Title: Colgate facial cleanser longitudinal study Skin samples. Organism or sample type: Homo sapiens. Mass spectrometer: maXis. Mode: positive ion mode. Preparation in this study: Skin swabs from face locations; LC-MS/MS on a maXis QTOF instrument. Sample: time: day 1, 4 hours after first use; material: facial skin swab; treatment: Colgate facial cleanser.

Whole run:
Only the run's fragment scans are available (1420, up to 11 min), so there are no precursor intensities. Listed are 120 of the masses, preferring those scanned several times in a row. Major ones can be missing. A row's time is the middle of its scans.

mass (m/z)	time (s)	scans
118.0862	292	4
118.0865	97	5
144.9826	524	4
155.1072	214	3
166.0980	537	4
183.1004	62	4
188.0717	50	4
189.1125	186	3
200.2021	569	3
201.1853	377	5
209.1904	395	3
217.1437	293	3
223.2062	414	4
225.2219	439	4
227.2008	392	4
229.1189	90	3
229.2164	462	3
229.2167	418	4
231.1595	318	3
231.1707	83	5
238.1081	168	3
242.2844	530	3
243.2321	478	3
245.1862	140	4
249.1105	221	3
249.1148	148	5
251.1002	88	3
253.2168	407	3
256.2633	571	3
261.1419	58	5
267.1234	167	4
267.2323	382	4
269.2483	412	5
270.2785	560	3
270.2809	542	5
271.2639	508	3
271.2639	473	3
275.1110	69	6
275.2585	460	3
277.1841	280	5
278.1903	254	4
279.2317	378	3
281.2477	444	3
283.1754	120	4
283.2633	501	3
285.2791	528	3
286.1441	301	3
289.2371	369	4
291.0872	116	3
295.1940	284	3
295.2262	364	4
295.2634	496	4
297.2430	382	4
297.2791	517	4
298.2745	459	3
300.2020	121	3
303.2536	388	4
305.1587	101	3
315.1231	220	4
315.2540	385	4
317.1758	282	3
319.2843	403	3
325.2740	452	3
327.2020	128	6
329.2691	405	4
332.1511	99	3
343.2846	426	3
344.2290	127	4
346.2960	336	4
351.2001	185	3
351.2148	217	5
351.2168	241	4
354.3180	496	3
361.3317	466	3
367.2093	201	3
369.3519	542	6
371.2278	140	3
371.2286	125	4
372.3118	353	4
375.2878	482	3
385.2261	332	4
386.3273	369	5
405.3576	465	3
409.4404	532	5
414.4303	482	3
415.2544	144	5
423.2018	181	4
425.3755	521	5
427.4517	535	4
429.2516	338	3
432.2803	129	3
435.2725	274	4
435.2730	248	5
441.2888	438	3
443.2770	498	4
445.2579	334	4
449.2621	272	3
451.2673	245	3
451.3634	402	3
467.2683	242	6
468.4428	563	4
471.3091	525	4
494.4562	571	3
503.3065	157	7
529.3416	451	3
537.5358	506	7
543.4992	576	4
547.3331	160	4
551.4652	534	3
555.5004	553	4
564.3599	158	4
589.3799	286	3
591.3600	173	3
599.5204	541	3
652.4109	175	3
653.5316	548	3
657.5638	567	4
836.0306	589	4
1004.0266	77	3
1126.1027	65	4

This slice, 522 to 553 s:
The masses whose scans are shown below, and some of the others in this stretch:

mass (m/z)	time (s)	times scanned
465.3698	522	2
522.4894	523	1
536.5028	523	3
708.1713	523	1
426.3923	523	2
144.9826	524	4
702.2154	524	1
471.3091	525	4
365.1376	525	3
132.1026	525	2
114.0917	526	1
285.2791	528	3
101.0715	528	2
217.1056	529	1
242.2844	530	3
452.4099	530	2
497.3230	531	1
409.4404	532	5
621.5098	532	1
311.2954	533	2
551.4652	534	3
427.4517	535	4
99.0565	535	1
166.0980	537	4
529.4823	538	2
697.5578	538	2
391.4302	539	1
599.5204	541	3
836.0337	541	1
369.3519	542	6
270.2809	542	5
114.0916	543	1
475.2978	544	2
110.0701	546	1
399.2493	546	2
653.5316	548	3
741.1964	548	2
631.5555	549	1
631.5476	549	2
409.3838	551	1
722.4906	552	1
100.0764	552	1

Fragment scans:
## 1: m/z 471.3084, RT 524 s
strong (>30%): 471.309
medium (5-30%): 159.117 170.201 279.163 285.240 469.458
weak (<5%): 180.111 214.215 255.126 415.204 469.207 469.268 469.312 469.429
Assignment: Tentative composition C27H44NaO5+. This ion alone may not settle the call.

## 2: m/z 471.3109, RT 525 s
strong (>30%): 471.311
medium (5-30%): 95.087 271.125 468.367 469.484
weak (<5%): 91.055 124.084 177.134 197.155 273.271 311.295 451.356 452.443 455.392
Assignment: Tentative composition C27H44NaO5+. This ion alone may not settle the call.

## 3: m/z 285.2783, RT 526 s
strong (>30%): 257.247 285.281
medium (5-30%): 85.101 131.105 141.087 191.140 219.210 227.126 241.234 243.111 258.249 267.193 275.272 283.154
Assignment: Precursor loses C2H4 to 257.247. Small ions: 85.101 C6H13+. No confident formula. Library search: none.

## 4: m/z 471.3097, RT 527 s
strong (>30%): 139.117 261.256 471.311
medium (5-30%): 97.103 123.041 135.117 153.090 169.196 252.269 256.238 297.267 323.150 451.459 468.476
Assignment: Tentative composition C27H44NaO5+. This ion alone may not settle the call.

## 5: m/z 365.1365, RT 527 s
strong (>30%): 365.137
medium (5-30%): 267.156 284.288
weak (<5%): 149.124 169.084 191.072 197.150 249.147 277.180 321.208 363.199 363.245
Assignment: Tentative composition C20H22NaO5+. This ion alone may not settle the call.

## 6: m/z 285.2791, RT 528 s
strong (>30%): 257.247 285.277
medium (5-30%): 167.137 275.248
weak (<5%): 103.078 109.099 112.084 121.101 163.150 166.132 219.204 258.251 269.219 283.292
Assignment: Tentatively ethyl hexadecanoate, CCCCCCCCCCCCCCCC(=O)OCC or a related isomer (C18H36O2, [M+H]+). Confidence 0.57. Class: Fatty Acyls.
Annotated peaks:
- 121.101 C9H13+
- 257.247 C16H33O2+ (C2H4 lost)
- 285.277 C18H37O2+ precursor

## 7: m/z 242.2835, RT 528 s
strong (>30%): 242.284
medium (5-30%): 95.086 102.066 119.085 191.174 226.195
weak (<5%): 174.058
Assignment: Tentative composition C16H36N+.

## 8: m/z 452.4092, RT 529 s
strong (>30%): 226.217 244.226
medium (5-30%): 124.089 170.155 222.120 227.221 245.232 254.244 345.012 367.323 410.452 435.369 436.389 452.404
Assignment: Tentative composition C28H54NO3+. Confidence 0.68.
Annotated peaks:
- 226.217 C14H28NO+
- 244.226 C14H30NO2+
- 452.404 C28H54NO3+ precursor

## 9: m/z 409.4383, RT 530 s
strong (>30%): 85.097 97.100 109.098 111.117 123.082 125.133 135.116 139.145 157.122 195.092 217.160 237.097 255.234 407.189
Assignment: Tentatively the lipid FOH 28:1 (C28H56O, [M+H]+). Some main peaks are unassigned, so the spectrum may be mixed.

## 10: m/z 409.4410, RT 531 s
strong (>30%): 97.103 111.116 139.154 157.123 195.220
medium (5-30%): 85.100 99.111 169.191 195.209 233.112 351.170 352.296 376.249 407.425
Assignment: Small ions: 157.123 C9H17O2+, 111.116 C8H15+, 85.100 C6H13+. No confident formula. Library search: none.

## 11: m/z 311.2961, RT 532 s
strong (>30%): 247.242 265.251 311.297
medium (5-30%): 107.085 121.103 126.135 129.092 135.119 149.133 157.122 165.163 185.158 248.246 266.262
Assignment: C20H39O2+; most likely C20H38O2 as [M+H]+. No structure assigned. Confidence 0.92. Class: Fatty Acyls.
Annotated peaks:
- 107.085 C8H11+
- 149.133 C11H17+
- 157.122 C9H17O2+
- 165.163 C12H21+
- 247.242 C18H31+
- 265.251 C18H33O+ (C2H6O lost)
- 311.297 C20H39O2+ precursor

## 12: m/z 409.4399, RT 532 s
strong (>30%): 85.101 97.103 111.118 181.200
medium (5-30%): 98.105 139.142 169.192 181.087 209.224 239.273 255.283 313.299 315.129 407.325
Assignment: Tentative composition C28H57O+. Some main peaks are unassigned, so the spectrum may be mixed.

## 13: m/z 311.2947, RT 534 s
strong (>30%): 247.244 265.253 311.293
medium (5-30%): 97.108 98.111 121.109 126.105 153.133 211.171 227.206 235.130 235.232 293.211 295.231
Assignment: Probably FA 18:1 ethyl ester, C20H38O2, as [M+H]+.

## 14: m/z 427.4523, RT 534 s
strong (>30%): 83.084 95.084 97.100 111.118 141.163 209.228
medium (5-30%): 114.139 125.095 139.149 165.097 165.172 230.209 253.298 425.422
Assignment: Small ions: 141.163 C10H21+, 139.149 C10H19+, 111.118 C8H15+, 97.100 C7H13+. Candidate ion formulas, none certain: C28H59O2+ 0.31. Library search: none.

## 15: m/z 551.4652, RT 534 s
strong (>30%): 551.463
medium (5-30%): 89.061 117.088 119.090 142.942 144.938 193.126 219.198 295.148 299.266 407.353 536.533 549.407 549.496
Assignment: Tentative composition C32H64NaO5+. This ion alone may not settle the call.

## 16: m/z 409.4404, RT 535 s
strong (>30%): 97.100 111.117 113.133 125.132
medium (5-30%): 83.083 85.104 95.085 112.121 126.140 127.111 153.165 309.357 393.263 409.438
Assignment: Candidate ion formulas, none certain: C28H57O+ 0.71. Top candidate: [M+H]+ of C28H56O. Assuming C28H57O+: fragment formulas: 127.111 C8H15O+, 125.132 C9H17+, 113.133 C8H17+, 111.117 C8H15+, 97.100 C7H13+, 95.085 C7H11+. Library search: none.

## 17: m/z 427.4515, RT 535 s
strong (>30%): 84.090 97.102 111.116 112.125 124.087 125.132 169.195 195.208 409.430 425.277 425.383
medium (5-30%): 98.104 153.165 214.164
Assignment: Small ions: 169.195 C12H25+, 125.132 C9H17+, 111.116 C8H15+, 97.102 C7H13+. Candidate ion formulas, none certain: C28H59O2+ 0.44. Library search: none.

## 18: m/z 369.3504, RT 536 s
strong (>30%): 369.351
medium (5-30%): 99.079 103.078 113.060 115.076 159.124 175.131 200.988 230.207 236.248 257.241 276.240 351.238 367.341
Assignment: Tentative composition C27H45+. This scan alone may not settle the call. Some main peaks are unassigned, so the spectrum may be mixed.

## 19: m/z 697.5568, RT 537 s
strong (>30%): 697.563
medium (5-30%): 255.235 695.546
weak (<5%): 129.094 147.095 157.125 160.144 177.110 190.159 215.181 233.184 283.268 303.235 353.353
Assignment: Small ions: 160.144 C7H18N3O+. No confident formula. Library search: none.

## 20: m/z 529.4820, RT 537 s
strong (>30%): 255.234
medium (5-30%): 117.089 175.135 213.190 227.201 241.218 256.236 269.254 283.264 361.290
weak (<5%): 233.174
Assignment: Tentative composition C32H65O5+. This scan alone may not settle the call.

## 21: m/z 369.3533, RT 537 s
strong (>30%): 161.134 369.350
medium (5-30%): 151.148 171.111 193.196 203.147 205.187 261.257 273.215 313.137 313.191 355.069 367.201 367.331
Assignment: Tentative composition C27H45+. This scan alone may not settle the call.

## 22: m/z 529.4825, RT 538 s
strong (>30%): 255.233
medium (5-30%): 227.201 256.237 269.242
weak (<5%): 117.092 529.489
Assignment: Tentative composition C32H65O5+. Confidence 0.84. Class: Fatty Acyls.
Annotated peaks:
- 227.201 C14H27O2+
- 255.233 C16H31O2+

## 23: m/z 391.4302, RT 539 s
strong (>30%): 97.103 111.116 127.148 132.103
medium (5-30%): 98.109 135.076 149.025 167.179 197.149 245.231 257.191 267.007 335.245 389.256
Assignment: Small ions: 167.179 C12H23+, 132.103 C6H14NO2+, 127.148 C9H19+, 111.116 C8H15+. No confident formula. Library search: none.

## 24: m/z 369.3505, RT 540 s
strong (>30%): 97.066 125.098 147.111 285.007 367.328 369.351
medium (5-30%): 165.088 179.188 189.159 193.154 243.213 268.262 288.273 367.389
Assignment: Tentative composition C27H45+. This scan alone may not settle the call. Some main peaks are unassigned, so the spectrum may be mixed.

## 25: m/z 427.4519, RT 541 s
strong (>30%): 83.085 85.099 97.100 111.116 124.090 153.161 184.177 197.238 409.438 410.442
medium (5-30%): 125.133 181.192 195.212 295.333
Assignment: Candidate ion formulas, none certain: C28H59O2+ 0.69. Top candidate: [M+H]+ of C28H58O2. Assuming C28H59O2+: assigned ions: 409.438 C28H57O+, 295.333 C21H43+, 125.133 C9H17+, 111.116 C8H15+, 97.100 C7H13+, 83.085 C6H11+. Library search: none.

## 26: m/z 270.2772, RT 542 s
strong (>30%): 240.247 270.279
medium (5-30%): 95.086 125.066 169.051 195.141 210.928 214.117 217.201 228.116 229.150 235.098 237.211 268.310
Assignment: Tentative composition C17H36NO+. This scan alone may not settle the call. Some main peaks are unassigned, so the spectrum may be mixed.

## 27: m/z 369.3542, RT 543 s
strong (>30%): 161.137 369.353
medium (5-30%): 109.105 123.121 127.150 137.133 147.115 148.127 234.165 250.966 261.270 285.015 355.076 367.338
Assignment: Tentative composition C27H45+. This scan alone may not settle the call.

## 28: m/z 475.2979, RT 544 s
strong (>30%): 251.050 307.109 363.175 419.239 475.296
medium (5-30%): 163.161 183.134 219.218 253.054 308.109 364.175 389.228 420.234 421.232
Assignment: Ion formula C28H44O4P+; adduct and structure open. This scan alone may not settle the call.

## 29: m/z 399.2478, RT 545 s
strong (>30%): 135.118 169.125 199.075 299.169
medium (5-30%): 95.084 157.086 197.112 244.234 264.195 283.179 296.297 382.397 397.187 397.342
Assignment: Tentative composition C18H40O7P+. This scan alone may not settle the call. Some main peaks are unassigned, so the spectrum may be mixed.

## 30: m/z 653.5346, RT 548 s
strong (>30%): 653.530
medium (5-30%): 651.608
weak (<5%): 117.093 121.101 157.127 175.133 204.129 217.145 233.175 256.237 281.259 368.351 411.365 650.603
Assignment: Small ions: 121.101 C9H13+. No confident formula. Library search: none.

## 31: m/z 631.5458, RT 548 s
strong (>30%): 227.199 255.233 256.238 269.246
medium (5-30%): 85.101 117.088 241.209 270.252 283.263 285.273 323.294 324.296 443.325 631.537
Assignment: Small ions: 85.101 C6H13+. No confident formula. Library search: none.

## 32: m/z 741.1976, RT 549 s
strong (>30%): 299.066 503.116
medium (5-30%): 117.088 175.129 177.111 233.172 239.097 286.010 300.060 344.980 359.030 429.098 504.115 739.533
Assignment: Reads as siloxane background ion. This scan alone may not settle the call. Confidence 0.93.

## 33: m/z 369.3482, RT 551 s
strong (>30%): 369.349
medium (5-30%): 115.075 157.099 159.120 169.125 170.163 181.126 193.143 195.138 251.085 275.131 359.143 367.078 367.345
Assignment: Tentative composition C27H45+. This scan alone may not settle the call. Some main peaks are unassigned, so the spectrum may be mixed.

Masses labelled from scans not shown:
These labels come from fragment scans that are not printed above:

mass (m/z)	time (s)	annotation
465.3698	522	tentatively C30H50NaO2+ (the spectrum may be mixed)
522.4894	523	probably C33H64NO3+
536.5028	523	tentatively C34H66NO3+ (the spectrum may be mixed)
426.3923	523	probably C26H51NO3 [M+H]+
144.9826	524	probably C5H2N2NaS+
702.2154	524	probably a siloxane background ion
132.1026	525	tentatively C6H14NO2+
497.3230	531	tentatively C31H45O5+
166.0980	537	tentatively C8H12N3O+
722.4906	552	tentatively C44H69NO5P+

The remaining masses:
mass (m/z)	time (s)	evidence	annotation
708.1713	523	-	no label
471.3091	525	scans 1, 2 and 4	tentatively C27H44NaO5+
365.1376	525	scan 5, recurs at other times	tentatively C20H22NaO5+ (perhaps background, or a peak's tail)
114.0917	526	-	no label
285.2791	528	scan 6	tentatively ethyl hexadecanoate or an isomer, C18H36O2 [M+H]+
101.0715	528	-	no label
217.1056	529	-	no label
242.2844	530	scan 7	tentatively C16H36N+
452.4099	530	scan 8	tentatively C28H54NO3+
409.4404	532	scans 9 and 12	tentatively FOH 28:1, C28H56O [M+H]+ (the spectrum may be mixed)
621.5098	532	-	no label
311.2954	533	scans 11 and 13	likely FA 18:1 ethyl ester, C20H38O2 [M+H]+
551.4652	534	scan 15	tentatively C32H64NaO5+
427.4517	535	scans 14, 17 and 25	no label
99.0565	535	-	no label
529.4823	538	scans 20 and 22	tentatively C32H65O5+
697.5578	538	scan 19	no label
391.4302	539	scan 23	no label
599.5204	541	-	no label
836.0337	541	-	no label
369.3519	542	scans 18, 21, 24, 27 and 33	tentatively C27H45+ (the spectrum may be mixed)
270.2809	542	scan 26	tentatively C17H36NO+ (the spectrum may be mixed)
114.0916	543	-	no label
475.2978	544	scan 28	probably C28H44O4P+
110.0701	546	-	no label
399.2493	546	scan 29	tentatively C18H40O7P+ (the spectrum may be mixed)
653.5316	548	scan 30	no label
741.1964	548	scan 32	probably a siloxane background ion
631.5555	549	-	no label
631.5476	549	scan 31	no label
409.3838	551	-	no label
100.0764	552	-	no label